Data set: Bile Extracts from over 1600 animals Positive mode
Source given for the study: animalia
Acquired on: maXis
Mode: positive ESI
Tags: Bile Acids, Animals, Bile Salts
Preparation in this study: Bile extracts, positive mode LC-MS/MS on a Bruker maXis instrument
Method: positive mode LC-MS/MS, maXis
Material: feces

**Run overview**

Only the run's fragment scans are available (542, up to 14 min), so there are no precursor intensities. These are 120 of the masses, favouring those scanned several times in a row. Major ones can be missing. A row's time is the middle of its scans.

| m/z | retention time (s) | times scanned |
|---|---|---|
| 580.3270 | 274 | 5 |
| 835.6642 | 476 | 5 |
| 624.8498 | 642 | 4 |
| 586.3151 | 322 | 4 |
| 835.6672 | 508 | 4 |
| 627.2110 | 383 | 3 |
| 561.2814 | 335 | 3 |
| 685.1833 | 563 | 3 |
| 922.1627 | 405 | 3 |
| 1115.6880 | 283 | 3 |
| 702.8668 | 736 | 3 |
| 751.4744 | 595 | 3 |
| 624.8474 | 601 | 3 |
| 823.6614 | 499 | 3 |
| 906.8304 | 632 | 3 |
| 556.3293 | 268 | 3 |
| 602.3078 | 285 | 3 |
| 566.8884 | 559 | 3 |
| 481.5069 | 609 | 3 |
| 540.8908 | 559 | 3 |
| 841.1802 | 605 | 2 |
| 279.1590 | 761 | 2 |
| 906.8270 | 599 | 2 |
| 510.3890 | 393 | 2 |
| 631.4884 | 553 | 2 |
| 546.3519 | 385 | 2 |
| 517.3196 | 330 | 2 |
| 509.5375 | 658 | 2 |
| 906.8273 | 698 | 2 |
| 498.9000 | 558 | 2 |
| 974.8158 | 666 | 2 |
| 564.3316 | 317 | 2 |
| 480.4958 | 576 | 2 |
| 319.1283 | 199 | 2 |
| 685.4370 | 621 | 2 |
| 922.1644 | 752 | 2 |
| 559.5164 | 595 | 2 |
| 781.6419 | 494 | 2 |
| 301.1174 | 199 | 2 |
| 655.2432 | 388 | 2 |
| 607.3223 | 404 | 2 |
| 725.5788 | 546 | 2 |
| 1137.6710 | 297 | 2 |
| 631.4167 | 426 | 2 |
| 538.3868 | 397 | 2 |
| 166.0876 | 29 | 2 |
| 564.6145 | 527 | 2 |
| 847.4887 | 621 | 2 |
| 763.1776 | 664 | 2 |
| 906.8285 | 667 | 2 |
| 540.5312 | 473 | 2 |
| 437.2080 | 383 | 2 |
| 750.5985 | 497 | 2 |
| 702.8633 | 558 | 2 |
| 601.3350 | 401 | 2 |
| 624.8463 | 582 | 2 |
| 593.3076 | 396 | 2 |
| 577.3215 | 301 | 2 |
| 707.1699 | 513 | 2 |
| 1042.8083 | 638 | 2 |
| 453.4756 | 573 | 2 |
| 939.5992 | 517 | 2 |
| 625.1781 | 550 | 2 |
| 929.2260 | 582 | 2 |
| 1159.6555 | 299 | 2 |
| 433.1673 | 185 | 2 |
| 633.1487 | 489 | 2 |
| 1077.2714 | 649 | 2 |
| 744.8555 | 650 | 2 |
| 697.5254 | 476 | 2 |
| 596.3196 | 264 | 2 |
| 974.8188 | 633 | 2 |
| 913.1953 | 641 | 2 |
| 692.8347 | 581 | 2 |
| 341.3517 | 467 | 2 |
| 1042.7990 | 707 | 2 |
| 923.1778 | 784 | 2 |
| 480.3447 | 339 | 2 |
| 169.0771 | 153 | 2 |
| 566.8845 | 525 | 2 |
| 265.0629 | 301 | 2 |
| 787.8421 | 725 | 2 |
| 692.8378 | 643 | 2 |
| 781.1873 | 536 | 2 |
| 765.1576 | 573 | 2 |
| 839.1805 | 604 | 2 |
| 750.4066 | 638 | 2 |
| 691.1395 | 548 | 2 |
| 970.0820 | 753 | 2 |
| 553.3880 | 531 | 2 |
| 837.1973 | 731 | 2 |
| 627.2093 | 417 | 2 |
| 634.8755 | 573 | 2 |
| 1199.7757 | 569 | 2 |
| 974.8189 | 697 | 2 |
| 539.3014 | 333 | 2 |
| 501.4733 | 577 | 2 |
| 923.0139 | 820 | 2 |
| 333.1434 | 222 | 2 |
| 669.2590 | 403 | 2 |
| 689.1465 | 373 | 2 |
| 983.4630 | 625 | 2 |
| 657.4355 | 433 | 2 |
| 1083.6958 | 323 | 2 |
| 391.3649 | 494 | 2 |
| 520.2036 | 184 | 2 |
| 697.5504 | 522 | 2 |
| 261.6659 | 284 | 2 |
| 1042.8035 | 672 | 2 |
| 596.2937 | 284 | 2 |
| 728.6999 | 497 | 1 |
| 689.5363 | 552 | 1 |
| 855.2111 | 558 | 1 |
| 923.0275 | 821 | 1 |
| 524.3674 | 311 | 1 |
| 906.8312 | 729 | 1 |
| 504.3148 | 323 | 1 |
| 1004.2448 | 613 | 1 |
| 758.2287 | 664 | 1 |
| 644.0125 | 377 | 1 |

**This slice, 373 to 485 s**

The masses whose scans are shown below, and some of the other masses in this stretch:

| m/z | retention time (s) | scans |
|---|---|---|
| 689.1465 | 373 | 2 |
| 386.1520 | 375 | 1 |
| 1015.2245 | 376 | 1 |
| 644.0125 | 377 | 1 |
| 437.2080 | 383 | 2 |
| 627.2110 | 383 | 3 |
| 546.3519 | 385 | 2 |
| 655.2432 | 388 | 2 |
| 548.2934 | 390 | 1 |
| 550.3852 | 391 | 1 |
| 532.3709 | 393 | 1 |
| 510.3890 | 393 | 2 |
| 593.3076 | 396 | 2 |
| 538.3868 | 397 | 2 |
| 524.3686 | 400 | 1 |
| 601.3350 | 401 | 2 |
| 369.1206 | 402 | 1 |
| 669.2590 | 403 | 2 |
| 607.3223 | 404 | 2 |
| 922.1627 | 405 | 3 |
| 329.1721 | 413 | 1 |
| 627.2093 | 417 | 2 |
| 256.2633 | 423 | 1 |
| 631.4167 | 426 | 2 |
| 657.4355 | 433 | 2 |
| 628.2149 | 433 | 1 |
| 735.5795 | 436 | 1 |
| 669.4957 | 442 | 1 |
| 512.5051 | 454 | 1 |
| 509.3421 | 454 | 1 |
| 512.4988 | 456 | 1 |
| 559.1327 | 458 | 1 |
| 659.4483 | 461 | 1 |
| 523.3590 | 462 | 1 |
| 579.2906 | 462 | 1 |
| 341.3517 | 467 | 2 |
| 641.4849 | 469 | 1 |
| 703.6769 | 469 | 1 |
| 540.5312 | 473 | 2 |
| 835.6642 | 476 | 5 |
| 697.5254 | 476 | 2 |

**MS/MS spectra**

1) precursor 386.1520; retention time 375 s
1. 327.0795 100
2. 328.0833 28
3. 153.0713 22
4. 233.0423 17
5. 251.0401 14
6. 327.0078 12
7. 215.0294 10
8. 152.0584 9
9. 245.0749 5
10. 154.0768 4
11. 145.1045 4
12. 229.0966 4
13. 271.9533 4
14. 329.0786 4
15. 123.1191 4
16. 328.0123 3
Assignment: Ion formula probably C21H25NO4P+. Confidence 0.64.
Assigned peaks:
m/z 327.0795 C18H16O4P+ (C3H9N lost)

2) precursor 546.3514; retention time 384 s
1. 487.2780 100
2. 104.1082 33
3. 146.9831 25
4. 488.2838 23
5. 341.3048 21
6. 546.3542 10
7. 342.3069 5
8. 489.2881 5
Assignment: LPC 18:0, C26H54NO7P, [M+Na]+ (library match).
Assigned peaks:
m/z 104.1082 C5H14NO+
m/z 341.3048 C21H41O3+
m/z 487.2780 C23H45NaO7P+ (C3H9N lost)
m/z 546.3542 C26H54NNaO7P+ (precursor)

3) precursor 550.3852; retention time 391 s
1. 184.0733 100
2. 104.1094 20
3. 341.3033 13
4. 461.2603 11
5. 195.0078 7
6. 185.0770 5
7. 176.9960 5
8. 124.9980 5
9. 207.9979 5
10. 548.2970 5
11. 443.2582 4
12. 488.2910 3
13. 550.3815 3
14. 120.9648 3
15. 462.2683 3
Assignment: [M+H]+ of LPC 20:1, C28H56NO7P. Confidence 0.96.
Assigned peaks:
m/z 176.9960 C5H6O5P+
m/z 184.0733 C5H15NO4P+
m/z 341.3033 C21H41O3+
m/z 550.3815 C28H57NO7P+ (precursor)

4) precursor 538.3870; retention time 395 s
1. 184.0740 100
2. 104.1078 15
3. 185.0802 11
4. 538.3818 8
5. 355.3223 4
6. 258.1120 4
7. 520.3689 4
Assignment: [M+H]+ of LPC 19:0, C27H56NO7P (rule-based lipid annotation).
Assigned peaks:
m/z 104.1078 C5H14NO+
m/z 355.3223 C22H43O3+
m/z 538.3818 C27H57NO7P+ (precursor)

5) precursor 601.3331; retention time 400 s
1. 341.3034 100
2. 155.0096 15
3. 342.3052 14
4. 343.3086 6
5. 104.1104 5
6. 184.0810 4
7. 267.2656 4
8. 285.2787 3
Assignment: Likely the lipid LPI 18:0 (C27H53O12P, [M+H]+). Confidence 0.76.
Assigned peaks:
m/z 155.0096 C3H8O5P+
m/z 341.3034 C21H41O3+

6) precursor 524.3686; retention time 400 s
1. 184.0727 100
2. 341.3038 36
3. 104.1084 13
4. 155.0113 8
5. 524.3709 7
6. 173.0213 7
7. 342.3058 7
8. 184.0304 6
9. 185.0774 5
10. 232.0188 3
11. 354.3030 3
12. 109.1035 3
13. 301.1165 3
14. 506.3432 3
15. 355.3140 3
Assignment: The ion is C26H55NO7P+. Confidence 1.00.
Assigned peaks:
m/z 104.1084 C5H14NO+
m/z 173.0213 C3H10O6P+
m/z 184.0727 C5H15NO4P+
m/z 341.3038 C21H41O3+
m/z 524.3709 C26H55NO7P+ (precursor)

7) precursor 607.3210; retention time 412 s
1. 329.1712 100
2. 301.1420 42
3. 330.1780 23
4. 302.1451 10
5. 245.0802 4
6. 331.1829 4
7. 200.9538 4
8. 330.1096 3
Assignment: Ion formula probably C34H48NaO8+. Another ion of the same compound would help confirm this. Confidence 0.68.

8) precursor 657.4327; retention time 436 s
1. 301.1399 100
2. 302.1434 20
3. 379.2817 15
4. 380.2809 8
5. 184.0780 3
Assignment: The ion is C39H61O8+. A better scan would help confirm this. Some main peaks are unassigned, so the spectrum may be mixed.

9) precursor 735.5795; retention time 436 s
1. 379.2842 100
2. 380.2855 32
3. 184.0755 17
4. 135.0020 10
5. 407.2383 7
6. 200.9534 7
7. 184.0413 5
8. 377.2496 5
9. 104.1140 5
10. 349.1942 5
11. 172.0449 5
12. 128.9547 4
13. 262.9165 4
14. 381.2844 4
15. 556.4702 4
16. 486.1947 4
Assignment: The ion is C42H80NaO8+. Confidence 0.95.
Assigned peaks:
m/z 381.2844 C19H41O7+
m/z 407.2383 C21H36NaO6+

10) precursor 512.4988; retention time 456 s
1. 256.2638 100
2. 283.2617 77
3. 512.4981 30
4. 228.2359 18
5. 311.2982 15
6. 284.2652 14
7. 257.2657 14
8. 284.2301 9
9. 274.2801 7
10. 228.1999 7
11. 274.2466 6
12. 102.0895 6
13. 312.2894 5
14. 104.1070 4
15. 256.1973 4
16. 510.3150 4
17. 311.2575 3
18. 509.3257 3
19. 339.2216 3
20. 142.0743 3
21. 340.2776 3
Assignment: The ion is C32H66NO3+. A better scan would help confirm this. Confidence 0.96.
Assigned peaks:
m/z 104.1070 C5H14NO+
m/z 256.2638 C16H34NO+
m/z 283.2617 C18H35O2+
m/z 312.2894 C19H38NO2+
m/z 512.4981 C32H66NO3+ (precursor)

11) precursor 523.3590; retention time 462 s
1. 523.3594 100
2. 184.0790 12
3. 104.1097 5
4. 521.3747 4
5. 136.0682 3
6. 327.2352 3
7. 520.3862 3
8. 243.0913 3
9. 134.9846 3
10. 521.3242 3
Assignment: The ion is C28H52NaO7+. A better scan would help confirm this.

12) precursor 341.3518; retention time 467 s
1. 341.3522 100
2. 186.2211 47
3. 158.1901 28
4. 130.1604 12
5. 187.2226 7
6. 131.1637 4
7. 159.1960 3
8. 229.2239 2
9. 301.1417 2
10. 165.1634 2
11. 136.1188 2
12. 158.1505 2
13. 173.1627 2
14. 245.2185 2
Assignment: Likely 1-dodecyl-3-octylurea, CCCCCCCCCCCCNC(=O)NCCCCCCCC or a close isomer (C21H44N2O, [M+H]+). Confidence 0.73.
Assigned peaks:
m/z 130.1604 C8H20N+
m/z 158.1901 C10H24N+
m/z 186.2211 C12H28N+
m/z 341.3522 C21H45N2O+ (precursor)

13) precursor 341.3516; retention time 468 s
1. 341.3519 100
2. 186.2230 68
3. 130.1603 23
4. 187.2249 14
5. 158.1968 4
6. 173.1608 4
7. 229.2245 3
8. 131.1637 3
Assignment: Ion formula probably C21H45N2O+. Confidence 0.72. Likely class: Organic carbonic acids and derivatives. A better scan would help confirm this.
Possible structures for C21H44N2O [M+H]+ (probability):
1-dodecyl-3-octylurea, CCCCCCCCCCCCNC(=O)NCCCCCCCC 16%
none of these 84%
Assigned peaks:
m/z 130.1603 C8H20N+
m/z 186.2230 C12H28N+
m/z 341.3519 C21H45N2O+ (precursor)

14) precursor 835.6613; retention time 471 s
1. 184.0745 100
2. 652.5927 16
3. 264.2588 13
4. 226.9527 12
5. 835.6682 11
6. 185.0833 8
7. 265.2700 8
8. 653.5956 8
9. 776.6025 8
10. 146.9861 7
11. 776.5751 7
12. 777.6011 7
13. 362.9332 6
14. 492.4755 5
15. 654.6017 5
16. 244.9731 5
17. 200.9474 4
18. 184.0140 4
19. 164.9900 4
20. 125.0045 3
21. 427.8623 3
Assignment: Likely formula C49H91N2O6P ([M+H]+, ion C49H92N2O6P+). Confidence 0.76.
Assigned peaks:
m/z 184.0140 C7H7NO3P+
m/z 492.4755 C32H62NO2+
m/z 835.6682 C49H92N2O6P+ (precursor)

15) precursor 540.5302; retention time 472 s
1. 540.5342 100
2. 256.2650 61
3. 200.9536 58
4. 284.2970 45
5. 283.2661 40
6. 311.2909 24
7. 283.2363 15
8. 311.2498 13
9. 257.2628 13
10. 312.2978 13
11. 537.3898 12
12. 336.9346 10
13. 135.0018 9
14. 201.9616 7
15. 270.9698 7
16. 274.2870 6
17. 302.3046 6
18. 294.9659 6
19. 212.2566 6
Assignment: Ion formula probably C34H70NO3+. A better scan would help confirm this.

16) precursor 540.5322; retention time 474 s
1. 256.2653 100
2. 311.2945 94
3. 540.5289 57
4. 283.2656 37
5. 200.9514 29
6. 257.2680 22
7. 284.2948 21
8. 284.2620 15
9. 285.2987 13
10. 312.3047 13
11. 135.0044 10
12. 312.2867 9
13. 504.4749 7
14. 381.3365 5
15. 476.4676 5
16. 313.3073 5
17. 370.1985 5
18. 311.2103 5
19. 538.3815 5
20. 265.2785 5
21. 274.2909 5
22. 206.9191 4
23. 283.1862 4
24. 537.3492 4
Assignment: Ion formula probably C34H70NO3+. A better scan would help confirm this. Confidence 0.76.
Assigned peaks:
m/z 256.2653 C16H34NO+
m/z 284.2948 C18H38NO+
m/z 311.2945 C20H39O2+
m/z 312.2867 C19H38NO2+
m/z 540.5289 C34H70NO3+ (precursor)

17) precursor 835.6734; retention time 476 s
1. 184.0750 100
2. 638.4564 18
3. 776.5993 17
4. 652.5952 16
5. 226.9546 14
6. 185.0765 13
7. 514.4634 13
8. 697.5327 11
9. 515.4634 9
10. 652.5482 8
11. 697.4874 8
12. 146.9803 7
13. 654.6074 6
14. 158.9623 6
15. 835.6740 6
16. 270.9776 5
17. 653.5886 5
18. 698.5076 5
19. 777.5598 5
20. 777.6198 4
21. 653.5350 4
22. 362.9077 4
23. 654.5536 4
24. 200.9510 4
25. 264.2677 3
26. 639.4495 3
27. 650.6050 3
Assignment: Likely the lipid SM 44:5;O2 (C49H91N2O6P, [M+H]+). A better scan would help confirm this. Confidence 0.71.
Assigned peaks:
m/z 184.0750 C12H10NO+
m/z 514.4634 C34H60NO2+
m/z 638.4564 C36H65NO6P+
m/z 697.5327 C39H74N2O6P+
m/z 776.5993 C46H83NO6P+ (C3H9N lost)
m/z 835.6740 C49H92N2O6P+ (precursor)

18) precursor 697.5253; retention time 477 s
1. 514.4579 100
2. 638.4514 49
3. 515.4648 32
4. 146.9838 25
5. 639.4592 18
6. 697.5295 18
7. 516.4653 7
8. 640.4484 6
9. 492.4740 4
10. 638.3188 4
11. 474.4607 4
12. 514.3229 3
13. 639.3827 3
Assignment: [M+Na]+ of SM 32:1;O2, C37H75N2O6P. Confidence 0.93.
Assigned peaks:
m/z 146.9838 C4H4O4P+
m/z 638.4514 C34H66NNaO6P+ (C3H9N lost)
m/z 697.5295 C37H75N2NaO6P+ (precursor)

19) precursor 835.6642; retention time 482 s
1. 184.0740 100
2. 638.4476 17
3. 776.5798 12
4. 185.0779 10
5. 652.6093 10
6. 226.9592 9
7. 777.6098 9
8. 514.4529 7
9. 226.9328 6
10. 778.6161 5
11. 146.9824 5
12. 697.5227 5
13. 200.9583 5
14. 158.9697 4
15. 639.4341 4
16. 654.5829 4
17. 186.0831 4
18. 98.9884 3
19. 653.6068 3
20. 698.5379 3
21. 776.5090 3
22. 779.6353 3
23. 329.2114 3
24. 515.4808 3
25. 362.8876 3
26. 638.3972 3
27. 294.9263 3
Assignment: Likely formula C49H91N2O6P ([M+H]+, ion C49H92N2O6P+). Confidence 0.76.
Assigned peaks:
m/z 146.9824 C4H4O4P+
m/z 638.4476 C36H65NO6P+
m/z 654.5829 C43H76NO3+
m/z 697.5227 C39H74N2O6P+
m/z 777.6098 C47H86O6P+ (C2H6N2 lost)
m/z 778.6161 C46H85NO6P+ (C3H7N lost)

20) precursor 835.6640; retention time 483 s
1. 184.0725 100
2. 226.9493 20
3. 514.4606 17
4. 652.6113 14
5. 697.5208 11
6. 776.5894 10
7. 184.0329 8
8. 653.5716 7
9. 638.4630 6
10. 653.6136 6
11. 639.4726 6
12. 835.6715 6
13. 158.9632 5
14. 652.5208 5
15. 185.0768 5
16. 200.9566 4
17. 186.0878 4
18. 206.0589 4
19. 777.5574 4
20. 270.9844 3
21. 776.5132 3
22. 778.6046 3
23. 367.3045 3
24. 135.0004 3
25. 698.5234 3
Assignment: Likely formula C49H91N2O6P ([M+H]+, ion C49H92N2O6P+). Confidence 0.76.
Assigned peaks:
m/z 184.0725 C5H15NO4P+
m/z 186.0878 C5H17NO4P+
m/z 514.4606 C34H60NO2+
m/z 639.4726 C37H68O6P+
m/z 697.5208 C39H74N2O6P+
m/z 776.5894 C46H83NO6P+ (C3H9N lost)
m/z 835.6715 C49H92N2O6P+ (precursor)

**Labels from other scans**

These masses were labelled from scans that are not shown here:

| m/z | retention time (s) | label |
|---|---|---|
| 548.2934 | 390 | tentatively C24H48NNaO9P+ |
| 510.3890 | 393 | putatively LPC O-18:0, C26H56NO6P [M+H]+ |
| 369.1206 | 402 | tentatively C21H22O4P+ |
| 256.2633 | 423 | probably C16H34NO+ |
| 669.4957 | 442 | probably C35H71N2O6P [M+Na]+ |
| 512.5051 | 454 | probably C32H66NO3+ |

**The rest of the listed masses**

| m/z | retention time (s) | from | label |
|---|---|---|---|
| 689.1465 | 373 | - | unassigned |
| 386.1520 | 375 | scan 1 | tentatively C21H25NO4P+ |
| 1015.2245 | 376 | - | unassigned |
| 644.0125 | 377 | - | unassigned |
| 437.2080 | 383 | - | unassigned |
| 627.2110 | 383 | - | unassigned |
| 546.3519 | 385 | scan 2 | putatively LPC 18:0, C26H54NO7P [M+Na]+ |
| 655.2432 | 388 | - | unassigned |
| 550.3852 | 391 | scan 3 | LPC 20:1, C28H56NO7P [M+H]+ |
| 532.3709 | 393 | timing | probably [M+Na]+ of the molecule that gives 510.3890 (putatively LPC O-18:0) |
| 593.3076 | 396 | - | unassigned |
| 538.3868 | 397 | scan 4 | LPC 19:0, C27H56NO7P [M+H]+ |
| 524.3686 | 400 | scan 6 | C26H55NO7P+ |
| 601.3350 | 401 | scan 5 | likely LPI 18:0, C27H53O12P [M+H]+ |
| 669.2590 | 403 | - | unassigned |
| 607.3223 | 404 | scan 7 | tentatively C34H48NaO8+ |
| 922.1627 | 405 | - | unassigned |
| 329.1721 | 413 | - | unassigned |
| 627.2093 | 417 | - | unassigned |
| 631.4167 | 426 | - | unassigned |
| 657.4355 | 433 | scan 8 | probably C39H61O8+ (the spectrum may be mixed) |
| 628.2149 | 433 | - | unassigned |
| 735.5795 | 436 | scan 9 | C42H80NaO8+ |
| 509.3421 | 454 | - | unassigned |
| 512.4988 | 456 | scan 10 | probably C32H66NO3+ |
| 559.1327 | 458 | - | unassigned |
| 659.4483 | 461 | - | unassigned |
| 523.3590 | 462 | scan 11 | probably C28H52NaO7+ |
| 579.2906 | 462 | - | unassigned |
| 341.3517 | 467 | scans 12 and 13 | likely 1-dodecyl-3-octylurea or an isomer, C21H44N2O [M+H]+, usually a lab contaminant |
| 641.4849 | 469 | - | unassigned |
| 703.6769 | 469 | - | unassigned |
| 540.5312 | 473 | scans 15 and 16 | tentatively C34H70NO3+ |
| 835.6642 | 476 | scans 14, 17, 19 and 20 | likely SM 44:5;O2, C49H91N2O6P [M+H]+ |
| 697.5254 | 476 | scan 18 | SM 32:1;O2, C37H75N2O6P [M+Na]+ |

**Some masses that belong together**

- At 393 s, 2 masses probably come from one molecule, putatively LPC O-18:0 (C26H56NO6P): 510.3890 [M+H]+ and 532.3709 [M+Na]+.